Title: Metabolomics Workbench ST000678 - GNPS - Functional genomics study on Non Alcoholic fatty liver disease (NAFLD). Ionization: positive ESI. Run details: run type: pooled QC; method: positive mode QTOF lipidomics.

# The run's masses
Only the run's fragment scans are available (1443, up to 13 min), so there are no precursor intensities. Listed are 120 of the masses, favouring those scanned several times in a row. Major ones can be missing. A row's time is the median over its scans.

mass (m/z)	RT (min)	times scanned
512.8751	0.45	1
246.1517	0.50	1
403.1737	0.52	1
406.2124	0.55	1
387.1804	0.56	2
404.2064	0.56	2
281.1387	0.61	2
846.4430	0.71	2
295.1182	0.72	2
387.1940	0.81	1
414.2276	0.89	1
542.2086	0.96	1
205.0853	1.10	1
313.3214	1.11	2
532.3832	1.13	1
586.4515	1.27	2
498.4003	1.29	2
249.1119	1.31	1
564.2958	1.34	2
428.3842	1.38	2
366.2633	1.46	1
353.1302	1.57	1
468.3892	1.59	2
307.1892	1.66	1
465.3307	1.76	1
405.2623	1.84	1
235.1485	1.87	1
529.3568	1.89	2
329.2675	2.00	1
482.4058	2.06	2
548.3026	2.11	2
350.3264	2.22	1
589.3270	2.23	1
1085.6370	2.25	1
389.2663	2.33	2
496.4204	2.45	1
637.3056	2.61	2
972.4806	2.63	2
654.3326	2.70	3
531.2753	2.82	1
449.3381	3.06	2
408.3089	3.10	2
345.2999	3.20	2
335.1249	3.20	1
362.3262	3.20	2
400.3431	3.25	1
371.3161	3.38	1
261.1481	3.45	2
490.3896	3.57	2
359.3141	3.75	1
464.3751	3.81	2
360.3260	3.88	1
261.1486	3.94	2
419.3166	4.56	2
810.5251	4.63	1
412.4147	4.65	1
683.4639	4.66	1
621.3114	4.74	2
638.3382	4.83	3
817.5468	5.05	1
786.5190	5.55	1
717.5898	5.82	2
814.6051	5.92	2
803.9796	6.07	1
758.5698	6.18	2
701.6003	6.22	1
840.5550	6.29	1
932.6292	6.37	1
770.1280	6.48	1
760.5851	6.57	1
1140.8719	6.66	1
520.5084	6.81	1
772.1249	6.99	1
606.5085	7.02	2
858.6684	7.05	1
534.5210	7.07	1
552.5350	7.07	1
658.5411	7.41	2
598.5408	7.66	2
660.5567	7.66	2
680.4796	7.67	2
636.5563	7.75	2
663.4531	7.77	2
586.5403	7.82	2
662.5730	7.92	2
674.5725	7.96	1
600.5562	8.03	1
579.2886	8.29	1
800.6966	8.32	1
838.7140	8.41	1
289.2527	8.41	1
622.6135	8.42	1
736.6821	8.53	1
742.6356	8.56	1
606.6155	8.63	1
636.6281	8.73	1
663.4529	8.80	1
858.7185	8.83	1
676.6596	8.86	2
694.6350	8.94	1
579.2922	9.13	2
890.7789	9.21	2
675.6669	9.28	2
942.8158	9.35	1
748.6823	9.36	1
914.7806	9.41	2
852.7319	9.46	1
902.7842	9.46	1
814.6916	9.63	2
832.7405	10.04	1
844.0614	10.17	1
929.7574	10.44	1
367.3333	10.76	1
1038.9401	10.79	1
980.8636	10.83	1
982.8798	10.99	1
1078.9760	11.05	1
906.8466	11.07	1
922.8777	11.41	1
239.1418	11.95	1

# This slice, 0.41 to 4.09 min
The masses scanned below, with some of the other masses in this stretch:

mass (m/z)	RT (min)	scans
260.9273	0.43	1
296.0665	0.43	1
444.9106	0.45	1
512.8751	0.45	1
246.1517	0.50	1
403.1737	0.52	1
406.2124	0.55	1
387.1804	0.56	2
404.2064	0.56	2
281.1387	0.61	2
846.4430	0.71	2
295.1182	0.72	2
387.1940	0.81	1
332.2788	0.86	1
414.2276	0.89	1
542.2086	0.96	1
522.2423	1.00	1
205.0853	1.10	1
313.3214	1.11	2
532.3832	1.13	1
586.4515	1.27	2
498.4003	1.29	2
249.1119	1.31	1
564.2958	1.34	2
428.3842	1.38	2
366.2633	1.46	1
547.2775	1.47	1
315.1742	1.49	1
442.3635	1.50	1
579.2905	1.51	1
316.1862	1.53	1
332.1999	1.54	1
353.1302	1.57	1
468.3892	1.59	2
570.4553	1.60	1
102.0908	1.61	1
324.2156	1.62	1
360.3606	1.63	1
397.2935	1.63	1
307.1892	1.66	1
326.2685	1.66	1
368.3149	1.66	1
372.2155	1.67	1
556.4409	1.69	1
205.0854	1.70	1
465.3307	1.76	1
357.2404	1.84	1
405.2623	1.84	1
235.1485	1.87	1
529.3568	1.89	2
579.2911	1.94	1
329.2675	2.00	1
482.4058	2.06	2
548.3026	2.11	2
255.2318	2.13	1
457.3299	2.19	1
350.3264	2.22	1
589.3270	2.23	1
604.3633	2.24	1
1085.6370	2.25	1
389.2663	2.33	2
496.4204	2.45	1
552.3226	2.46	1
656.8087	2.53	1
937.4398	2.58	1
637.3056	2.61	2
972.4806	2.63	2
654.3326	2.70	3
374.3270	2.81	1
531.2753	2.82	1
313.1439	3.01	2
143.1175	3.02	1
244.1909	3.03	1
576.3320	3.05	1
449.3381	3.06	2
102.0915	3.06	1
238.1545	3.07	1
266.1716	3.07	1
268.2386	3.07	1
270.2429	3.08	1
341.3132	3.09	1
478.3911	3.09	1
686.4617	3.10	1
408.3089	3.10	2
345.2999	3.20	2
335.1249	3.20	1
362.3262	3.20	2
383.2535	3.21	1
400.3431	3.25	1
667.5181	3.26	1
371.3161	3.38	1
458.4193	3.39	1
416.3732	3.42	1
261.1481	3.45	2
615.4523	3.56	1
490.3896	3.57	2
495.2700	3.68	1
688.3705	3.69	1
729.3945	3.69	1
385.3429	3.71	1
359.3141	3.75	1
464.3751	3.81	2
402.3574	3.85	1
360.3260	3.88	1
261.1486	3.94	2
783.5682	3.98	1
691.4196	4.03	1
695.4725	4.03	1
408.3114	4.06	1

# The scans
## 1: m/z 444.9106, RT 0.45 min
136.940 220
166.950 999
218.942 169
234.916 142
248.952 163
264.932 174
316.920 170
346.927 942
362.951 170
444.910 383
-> Reads as inorganic or metal-containing ion.

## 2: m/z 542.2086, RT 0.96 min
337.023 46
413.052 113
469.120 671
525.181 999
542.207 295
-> Precursor loses NH3 to 525.181.

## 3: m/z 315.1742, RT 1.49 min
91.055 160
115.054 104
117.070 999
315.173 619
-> Best ion formula, uncertain: C23H23O+.
Annotated peaks:
91.055 = C7H7+
115.054 = C9H7+
117.070 = C9H9+
315.173 = C23H23O+ precursor

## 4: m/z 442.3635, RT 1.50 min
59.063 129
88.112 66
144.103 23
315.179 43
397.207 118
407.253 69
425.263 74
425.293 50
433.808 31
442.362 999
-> By mass alone: 88.112 C5H14N+.

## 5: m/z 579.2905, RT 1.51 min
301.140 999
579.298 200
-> Ion formula C32H44NaO8+; adduct and structure open. This scan alone may not settle the call.
Annotated peaks:
301.140 = C16H22NaO4+
579.298 = C32H44NaO8+ precursor

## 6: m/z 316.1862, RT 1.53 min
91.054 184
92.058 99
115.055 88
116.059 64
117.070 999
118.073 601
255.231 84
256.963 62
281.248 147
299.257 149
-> By mass alone: 117.070 C9H9+, 115.055 C9H7+, 91.054 C7H7+. Commonly read as 91.054 (benzyl or tropylium), though other structures fit. Formula candidates: C14H26N3O5+ 0.16.

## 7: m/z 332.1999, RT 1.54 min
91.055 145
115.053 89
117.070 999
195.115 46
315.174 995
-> Best ion formula, uncertain: C23H26NO+.
Annotated peaks:
91.055 = C7H7+
115.053 = C9H7+
117.070 = C9H9+
315.174 = C23H23O+ loss of NH3

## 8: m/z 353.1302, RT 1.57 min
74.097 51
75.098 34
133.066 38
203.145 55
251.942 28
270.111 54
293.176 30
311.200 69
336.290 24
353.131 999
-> Best ion formula, uncertain: C23H22KO+. Another ion of the same compound would help confirm this.

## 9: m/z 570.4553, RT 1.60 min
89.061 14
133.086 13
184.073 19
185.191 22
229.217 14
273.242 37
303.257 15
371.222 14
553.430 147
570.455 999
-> Best ion formula, uncertain: C29H64NO9+.
Ranked candidates for C29H60O9 [M+NH4]+:
CCCCCCCCCCOCCOCCOCCOCCOCCOCCCOCCOCCOCC (in silico): 0.06
CCCCCCCCCCOCCOCCOCCOCCOCCOCCOCCOCCOC(C)C: 0.04
something else: 0.90
Annotated peaks:
133.086 = C6H13O3+
229.217 = C14H29O2+
273.242 = C16H33O3+
553.430 = C29H61O9+ loss of NH3
570.455 = C29H64NO9+ precursor

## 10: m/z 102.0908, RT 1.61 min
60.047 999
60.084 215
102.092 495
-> Best ion formula, uncertain: C5H12NO+.

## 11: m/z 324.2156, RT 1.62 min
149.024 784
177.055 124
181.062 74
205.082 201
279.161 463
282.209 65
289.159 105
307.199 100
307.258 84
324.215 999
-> Best ion formula, uncertain: C18H30NO4+. This scan alone may not settle the call.

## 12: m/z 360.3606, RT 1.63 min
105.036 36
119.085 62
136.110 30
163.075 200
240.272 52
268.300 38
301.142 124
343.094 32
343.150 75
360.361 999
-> By mass alone: 119.085 C9H11+.

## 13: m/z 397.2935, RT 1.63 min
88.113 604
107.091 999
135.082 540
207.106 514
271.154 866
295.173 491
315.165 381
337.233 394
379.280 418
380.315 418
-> By mass alone: 88.113 C5H14N+.

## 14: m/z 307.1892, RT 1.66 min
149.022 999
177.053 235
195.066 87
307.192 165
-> Tentatively 2-O-(3-methylbutyl) 1-O-pentyl benzene-1,2-dicarboxylate, CCCCCOC(=O)c1ccccc1C(=O)OCCC(C)C or a related isomer (C18H26O4, [M+H]+).
Annotated peaks:
149.022 = C8H5O3+
177.053 = C10H9O3+
195.066 = C10H11O4+
307.192 = C18H27O4+ precursor

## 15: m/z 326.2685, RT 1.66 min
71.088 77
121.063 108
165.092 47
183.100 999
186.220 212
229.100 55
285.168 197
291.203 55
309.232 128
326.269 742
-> Formula candidates: C19H36NO3+ 0.12.

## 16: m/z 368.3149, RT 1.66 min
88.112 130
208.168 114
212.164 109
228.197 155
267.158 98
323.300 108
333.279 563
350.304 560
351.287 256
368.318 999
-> Ion C22H42NO3+, likely [M+H]+ of C22H41NO3; structure open.
Annotated peaks:
88.112 = C5H14N+
208.168 = C13H22NO+
212.164 = C12H22NO2+
333.279 = C22H37O2+ loss of H2O + NH3
350.304 = C22H40NO2+ loss of H2O
351.287 = C22H39O3+ loss of NH3
368.318 = C22H42NO3+ precursor

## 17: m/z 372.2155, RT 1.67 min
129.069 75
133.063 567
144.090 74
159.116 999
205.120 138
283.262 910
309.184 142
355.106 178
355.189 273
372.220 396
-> Ion formula C22H30NO4+; adduct and structure open.

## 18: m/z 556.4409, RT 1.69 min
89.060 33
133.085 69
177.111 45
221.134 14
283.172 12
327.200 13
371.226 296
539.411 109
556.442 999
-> Likely Octaethylene glycol monododecyl ether, CCCCCCCCCCCCOCCOCCOCCOCCOCCOCCOCCOCCO or a close isomer (C28H58O9, [M+NH4]+).
Annotated peaks:
89.060 = C4H9O2+
133.085 = C6H13O3+
177.111 = C8H17O4+
327.200 = C14H31O8+
371.226 = C16H35O9+
556.442 = C28H62NO9+ precursor

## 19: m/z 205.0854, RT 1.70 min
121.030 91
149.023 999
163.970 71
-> Likely Monobutyl phthalate, CCCCOC(=O)c1ccccc1C(=O)O or a close isomer (C12H14O4, [M+H-H2O]+).
Ranked candidates for C12H14O4 [M+H-H2O]+:
Monobutyl phthalate, CCCCOC(=O)c1ccccc1C(=O)O: 0.39
something else: 0.61
Annotated peaks:
149.023 = C8H5O3+ loss of C4H8

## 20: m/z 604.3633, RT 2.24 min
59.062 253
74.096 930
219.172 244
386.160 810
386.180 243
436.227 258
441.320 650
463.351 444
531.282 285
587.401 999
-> By mass alone: 74.096 C4H12N+.

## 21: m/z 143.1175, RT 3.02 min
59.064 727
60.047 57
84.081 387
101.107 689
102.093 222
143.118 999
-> Ion formula C7H15N2O+; adduct and structure open.
Annotated peaks:
84.081 = C5H10N+ loss of C2H5NO
101.107 = C5H13N2+ loss of C2H2O
143.118 = C7H15N2O+ precursor

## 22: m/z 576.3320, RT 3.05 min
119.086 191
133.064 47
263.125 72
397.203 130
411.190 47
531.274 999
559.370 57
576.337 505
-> Precursor loses C2H7N to 531.274. By mass alone: 119.086 C9H11+.

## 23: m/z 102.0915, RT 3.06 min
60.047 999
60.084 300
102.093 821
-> Best ion formula, uncertain: C5H12NO+.

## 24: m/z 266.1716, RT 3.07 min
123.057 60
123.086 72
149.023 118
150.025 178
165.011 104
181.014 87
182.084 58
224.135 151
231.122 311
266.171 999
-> Best ion formula, uncertain: C13H25NNaO3+. Another ion of the same compound would help confirm this.

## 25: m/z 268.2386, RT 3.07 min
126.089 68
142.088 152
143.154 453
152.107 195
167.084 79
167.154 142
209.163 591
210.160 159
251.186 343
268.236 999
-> By mass alone: 167.154 C10H19N2+, 152.107 C9H14NO+, 143.154 C8H19N2+.

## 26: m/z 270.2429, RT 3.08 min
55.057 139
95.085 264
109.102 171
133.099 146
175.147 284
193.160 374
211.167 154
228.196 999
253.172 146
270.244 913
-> Precursor loses C3H6 to 228.196. By mass alone: 109.102 C8H13+, 95.085 C7H11+.

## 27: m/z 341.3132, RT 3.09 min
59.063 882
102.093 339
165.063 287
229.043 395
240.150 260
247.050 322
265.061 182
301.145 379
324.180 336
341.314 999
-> No confident match or formula.

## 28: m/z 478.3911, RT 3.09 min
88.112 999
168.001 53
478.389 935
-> Best ion formula, uncertain: C29H52NO4+.
Annotated peaks:
88.112 = C5H14N+
478.389 = C29H52NO4+ precursor

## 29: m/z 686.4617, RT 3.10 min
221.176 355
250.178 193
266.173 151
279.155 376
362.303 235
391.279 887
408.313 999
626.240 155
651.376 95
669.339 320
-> Best ion formula, uncertain: C40H64NO8+. Another ion of the same compound would help confirm this.
Annotated peaks:
221.176 = C11H25O4+
250.178 = C15H24NO2+
266.173 = C15H24NO3+
362.303 = C23H40NO2+
408.313 = C24H42NO4+

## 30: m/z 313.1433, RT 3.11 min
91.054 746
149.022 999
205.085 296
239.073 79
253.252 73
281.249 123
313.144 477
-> Best ion formula, uncertain: C19H21O4+. Another ion of the same compound would help confirm this.
Annotated peaks:
91.054 = C7H7+
149.022 = C8H5O3+
205.085 = C12H13O3+
313.144 = C19H21O4+ precursor

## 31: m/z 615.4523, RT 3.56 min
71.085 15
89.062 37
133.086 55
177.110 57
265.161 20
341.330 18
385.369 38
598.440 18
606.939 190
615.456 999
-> By mass alone: 133.086 C6H13O3+, 71.085 C5H11+. Commonly read as 133.086 (polyethylene glycol unit), though other structures fit.

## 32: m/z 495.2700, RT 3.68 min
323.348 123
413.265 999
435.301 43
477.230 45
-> Formula candidates: C25H39N2O8+ 0.09.

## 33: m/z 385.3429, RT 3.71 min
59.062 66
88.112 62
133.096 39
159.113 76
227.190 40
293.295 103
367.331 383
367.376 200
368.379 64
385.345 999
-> Precursor loses H2O to 367.331. By mass alone: 133.096 C5H13N2O2+, 88.112 C5H14N+.

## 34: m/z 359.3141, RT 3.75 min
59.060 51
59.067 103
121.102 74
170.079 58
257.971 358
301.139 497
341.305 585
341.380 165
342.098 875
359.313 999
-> Ion formula C21H43O4+; adduct and structure open. This scan alone may not settle the call.

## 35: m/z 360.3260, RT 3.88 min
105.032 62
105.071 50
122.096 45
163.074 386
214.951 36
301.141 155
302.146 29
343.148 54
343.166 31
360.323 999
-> Best ion formula, uncertain: C22H43NNaO+. Another ion of the same compound would help confirm this.

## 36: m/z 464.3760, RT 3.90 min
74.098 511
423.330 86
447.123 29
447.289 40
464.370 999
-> Best ion formula, uncertain: C28H50NO4+. This scan alone may not settle the call.

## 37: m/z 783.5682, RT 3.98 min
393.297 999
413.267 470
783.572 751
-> Ion C46H80NaO8+, likely [M+Na]+ of C46H80O8; structure open.

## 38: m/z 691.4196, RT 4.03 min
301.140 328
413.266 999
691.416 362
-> Best ion formula, uncertain: C40H60NaO8+.
Annotated peaks:
301.140 = C16H22NaO4+
691.416 = C40H60NaO8+ precursor

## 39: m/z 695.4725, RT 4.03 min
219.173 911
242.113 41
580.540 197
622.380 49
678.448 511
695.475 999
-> Best ion formula, uncertain: C40H63N4O6+.
Annotated peaks:
219.173 = C15H23O+
242.113 = C10H16N3O4+
678.448 = C40H60N3O6+ loss of NH3
695.475 = C40H63N4O6+ precursor

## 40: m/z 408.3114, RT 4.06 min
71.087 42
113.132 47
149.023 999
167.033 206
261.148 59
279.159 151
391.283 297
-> Ion C24H42NO4+, likely [M+NH4]+ of C24H38O4; structure open.
Annotated peaks:
113.132 = C8H17+
149.023 = C8H5O3+
167.033 = C8H7O4+
279.159 = C16H23O4+
391.283 = C24H39O4+ loss of NH3

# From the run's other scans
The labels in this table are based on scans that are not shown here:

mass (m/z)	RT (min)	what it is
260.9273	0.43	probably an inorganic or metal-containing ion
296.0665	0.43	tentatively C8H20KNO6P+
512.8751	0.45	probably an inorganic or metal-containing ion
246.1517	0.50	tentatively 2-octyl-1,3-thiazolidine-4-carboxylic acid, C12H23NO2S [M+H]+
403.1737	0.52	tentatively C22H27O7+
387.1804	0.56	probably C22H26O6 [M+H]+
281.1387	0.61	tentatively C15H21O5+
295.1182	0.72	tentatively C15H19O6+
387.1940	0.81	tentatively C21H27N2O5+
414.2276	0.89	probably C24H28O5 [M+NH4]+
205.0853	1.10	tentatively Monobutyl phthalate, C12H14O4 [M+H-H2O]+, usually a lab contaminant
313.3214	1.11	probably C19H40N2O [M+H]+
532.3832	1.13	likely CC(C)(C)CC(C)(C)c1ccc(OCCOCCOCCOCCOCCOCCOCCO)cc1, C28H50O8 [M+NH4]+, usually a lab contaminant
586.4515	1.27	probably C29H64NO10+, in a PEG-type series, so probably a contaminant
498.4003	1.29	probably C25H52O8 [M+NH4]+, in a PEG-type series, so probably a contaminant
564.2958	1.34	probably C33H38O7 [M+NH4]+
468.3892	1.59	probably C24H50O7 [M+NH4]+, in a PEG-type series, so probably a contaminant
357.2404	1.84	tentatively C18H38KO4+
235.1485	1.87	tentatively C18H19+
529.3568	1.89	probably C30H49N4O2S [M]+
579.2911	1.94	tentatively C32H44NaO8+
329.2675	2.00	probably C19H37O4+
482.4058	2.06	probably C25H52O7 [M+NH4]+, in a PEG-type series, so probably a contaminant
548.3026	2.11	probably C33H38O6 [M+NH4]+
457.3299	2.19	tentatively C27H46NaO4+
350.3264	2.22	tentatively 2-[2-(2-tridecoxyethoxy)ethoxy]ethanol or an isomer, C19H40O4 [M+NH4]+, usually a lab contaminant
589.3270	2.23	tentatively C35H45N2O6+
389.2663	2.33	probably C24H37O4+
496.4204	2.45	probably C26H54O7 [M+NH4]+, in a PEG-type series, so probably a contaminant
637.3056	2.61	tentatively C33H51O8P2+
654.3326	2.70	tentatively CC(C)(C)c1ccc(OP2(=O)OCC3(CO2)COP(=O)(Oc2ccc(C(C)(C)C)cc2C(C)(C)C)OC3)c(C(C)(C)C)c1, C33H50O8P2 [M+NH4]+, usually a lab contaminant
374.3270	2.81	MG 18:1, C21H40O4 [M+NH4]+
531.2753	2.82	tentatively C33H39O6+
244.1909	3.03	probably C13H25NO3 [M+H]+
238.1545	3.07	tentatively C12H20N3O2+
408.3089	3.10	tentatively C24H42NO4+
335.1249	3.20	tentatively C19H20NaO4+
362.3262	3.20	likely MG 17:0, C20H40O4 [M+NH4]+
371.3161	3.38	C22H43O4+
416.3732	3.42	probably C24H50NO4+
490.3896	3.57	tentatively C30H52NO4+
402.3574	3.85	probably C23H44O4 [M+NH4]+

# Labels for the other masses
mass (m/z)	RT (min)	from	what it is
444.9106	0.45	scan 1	probably an inorganic or metal-containing ion
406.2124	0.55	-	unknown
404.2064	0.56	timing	probably [M+NH4]+ of the molecule that gives 387.1804 (C22H26O6)
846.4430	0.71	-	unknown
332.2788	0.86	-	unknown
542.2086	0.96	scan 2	unknown
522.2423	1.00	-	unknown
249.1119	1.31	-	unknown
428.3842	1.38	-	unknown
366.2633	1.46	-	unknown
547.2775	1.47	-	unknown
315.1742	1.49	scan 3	tentatively C23H23O+
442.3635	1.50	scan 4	unknown
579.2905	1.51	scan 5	probably C32H44NaO8+
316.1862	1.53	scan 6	unknown
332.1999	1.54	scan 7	tentatively C23H26NO+
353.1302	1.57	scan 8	tentatively C23H22KO+
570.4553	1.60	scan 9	tentatively C29H64NO9+
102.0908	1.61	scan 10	tentatively C5H12NO+
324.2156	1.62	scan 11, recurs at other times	tentatively C18H30NO4+ (perhaps background, or a peak's tail)
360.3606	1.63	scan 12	unknown
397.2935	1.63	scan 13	unknown
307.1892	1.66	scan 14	tentatively 2-O-(3-methylbutyl) 1-O-pentyl benzene-1,2-dicarboxylate or an isomer, C18H26O4 [M+H]+, usually a lab contaminant
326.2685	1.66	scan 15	unknown
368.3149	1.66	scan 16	probably C22H41NO3 [M+H]+
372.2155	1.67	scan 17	probably C22H30NO4+
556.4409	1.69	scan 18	likely Octaethylene glycol monododecyl ether or an isomer, C28H58O9 [M+NH4]+, usually a lab contaminant
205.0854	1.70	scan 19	likely Monobutyl phthalate or an isomer, C12H14O4 [M+H-H2O]+, usually a lab contaminant
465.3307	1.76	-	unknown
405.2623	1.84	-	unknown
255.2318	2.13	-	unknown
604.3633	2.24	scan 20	unknown
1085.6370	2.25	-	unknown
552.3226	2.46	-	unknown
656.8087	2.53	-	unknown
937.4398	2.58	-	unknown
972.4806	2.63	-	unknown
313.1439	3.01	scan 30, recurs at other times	tentatively C19H21O4+ (perhaps background, or a peak's tail)
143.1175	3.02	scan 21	C7H15N2O+
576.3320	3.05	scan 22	unknown
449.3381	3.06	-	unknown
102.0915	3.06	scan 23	tentatively C5H12NO+
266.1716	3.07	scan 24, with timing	probably [M+Na]+ of the molecule that gives 244.1909 (C13H25NO3)
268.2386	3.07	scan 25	unknown
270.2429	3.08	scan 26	unknown
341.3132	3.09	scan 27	unknown
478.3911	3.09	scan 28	tentatively C29H52NO4+
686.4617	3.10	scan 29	tentatively C40H64NO8+
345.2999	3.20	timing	probably [M+H]+ of the molecule that gives 362.3262 (likely MG 17:0)
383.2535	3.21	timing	probably [M+K]+ of the molecule that gives 362.3262 (likely MG 17:0)
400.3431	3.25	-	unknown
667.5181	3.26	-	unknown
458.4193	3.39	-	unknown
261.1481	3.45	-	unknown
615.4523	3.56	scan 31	unknown
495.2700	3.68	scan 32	unknown
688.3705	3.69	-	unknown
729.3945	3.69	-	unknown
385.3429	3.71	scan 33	unknown
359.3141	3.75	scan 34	probably C21H43O4+
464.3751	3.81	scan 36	tentatively C28H50NO4+
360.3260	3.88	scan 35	tentatively C22H43NNaO+
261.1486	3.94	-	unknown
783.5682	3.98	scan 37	probably C46H80O8 [M+Na]+
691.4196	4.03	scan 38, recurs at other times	tentatively C40H60NaO8+ (perhaps background, or a peak's tail)
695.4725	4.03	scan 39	tentatively C40H63N4O6+
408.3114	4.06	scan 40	probably C24H38O4 [M+NH4]+

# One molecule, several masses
- At 0.56 min, 2 masses probably come from one molecule, C22H26O6: 387.1804 [M+H]+ and 404.2064 [M+NH4]+.
- At 3.03 min, 2 masses probably come from one molecule, C13H25NO3: 244.1909 [M+H]+ and 266.1716 [M+Na]+.
- At 3.20 min, 3 masses probably come from one molecule, likely MG 17:0 (C20H40O4): 362.3262 [M+NH4]+, 345.2999 [M+H]+ and 383.2535 [M+K]+.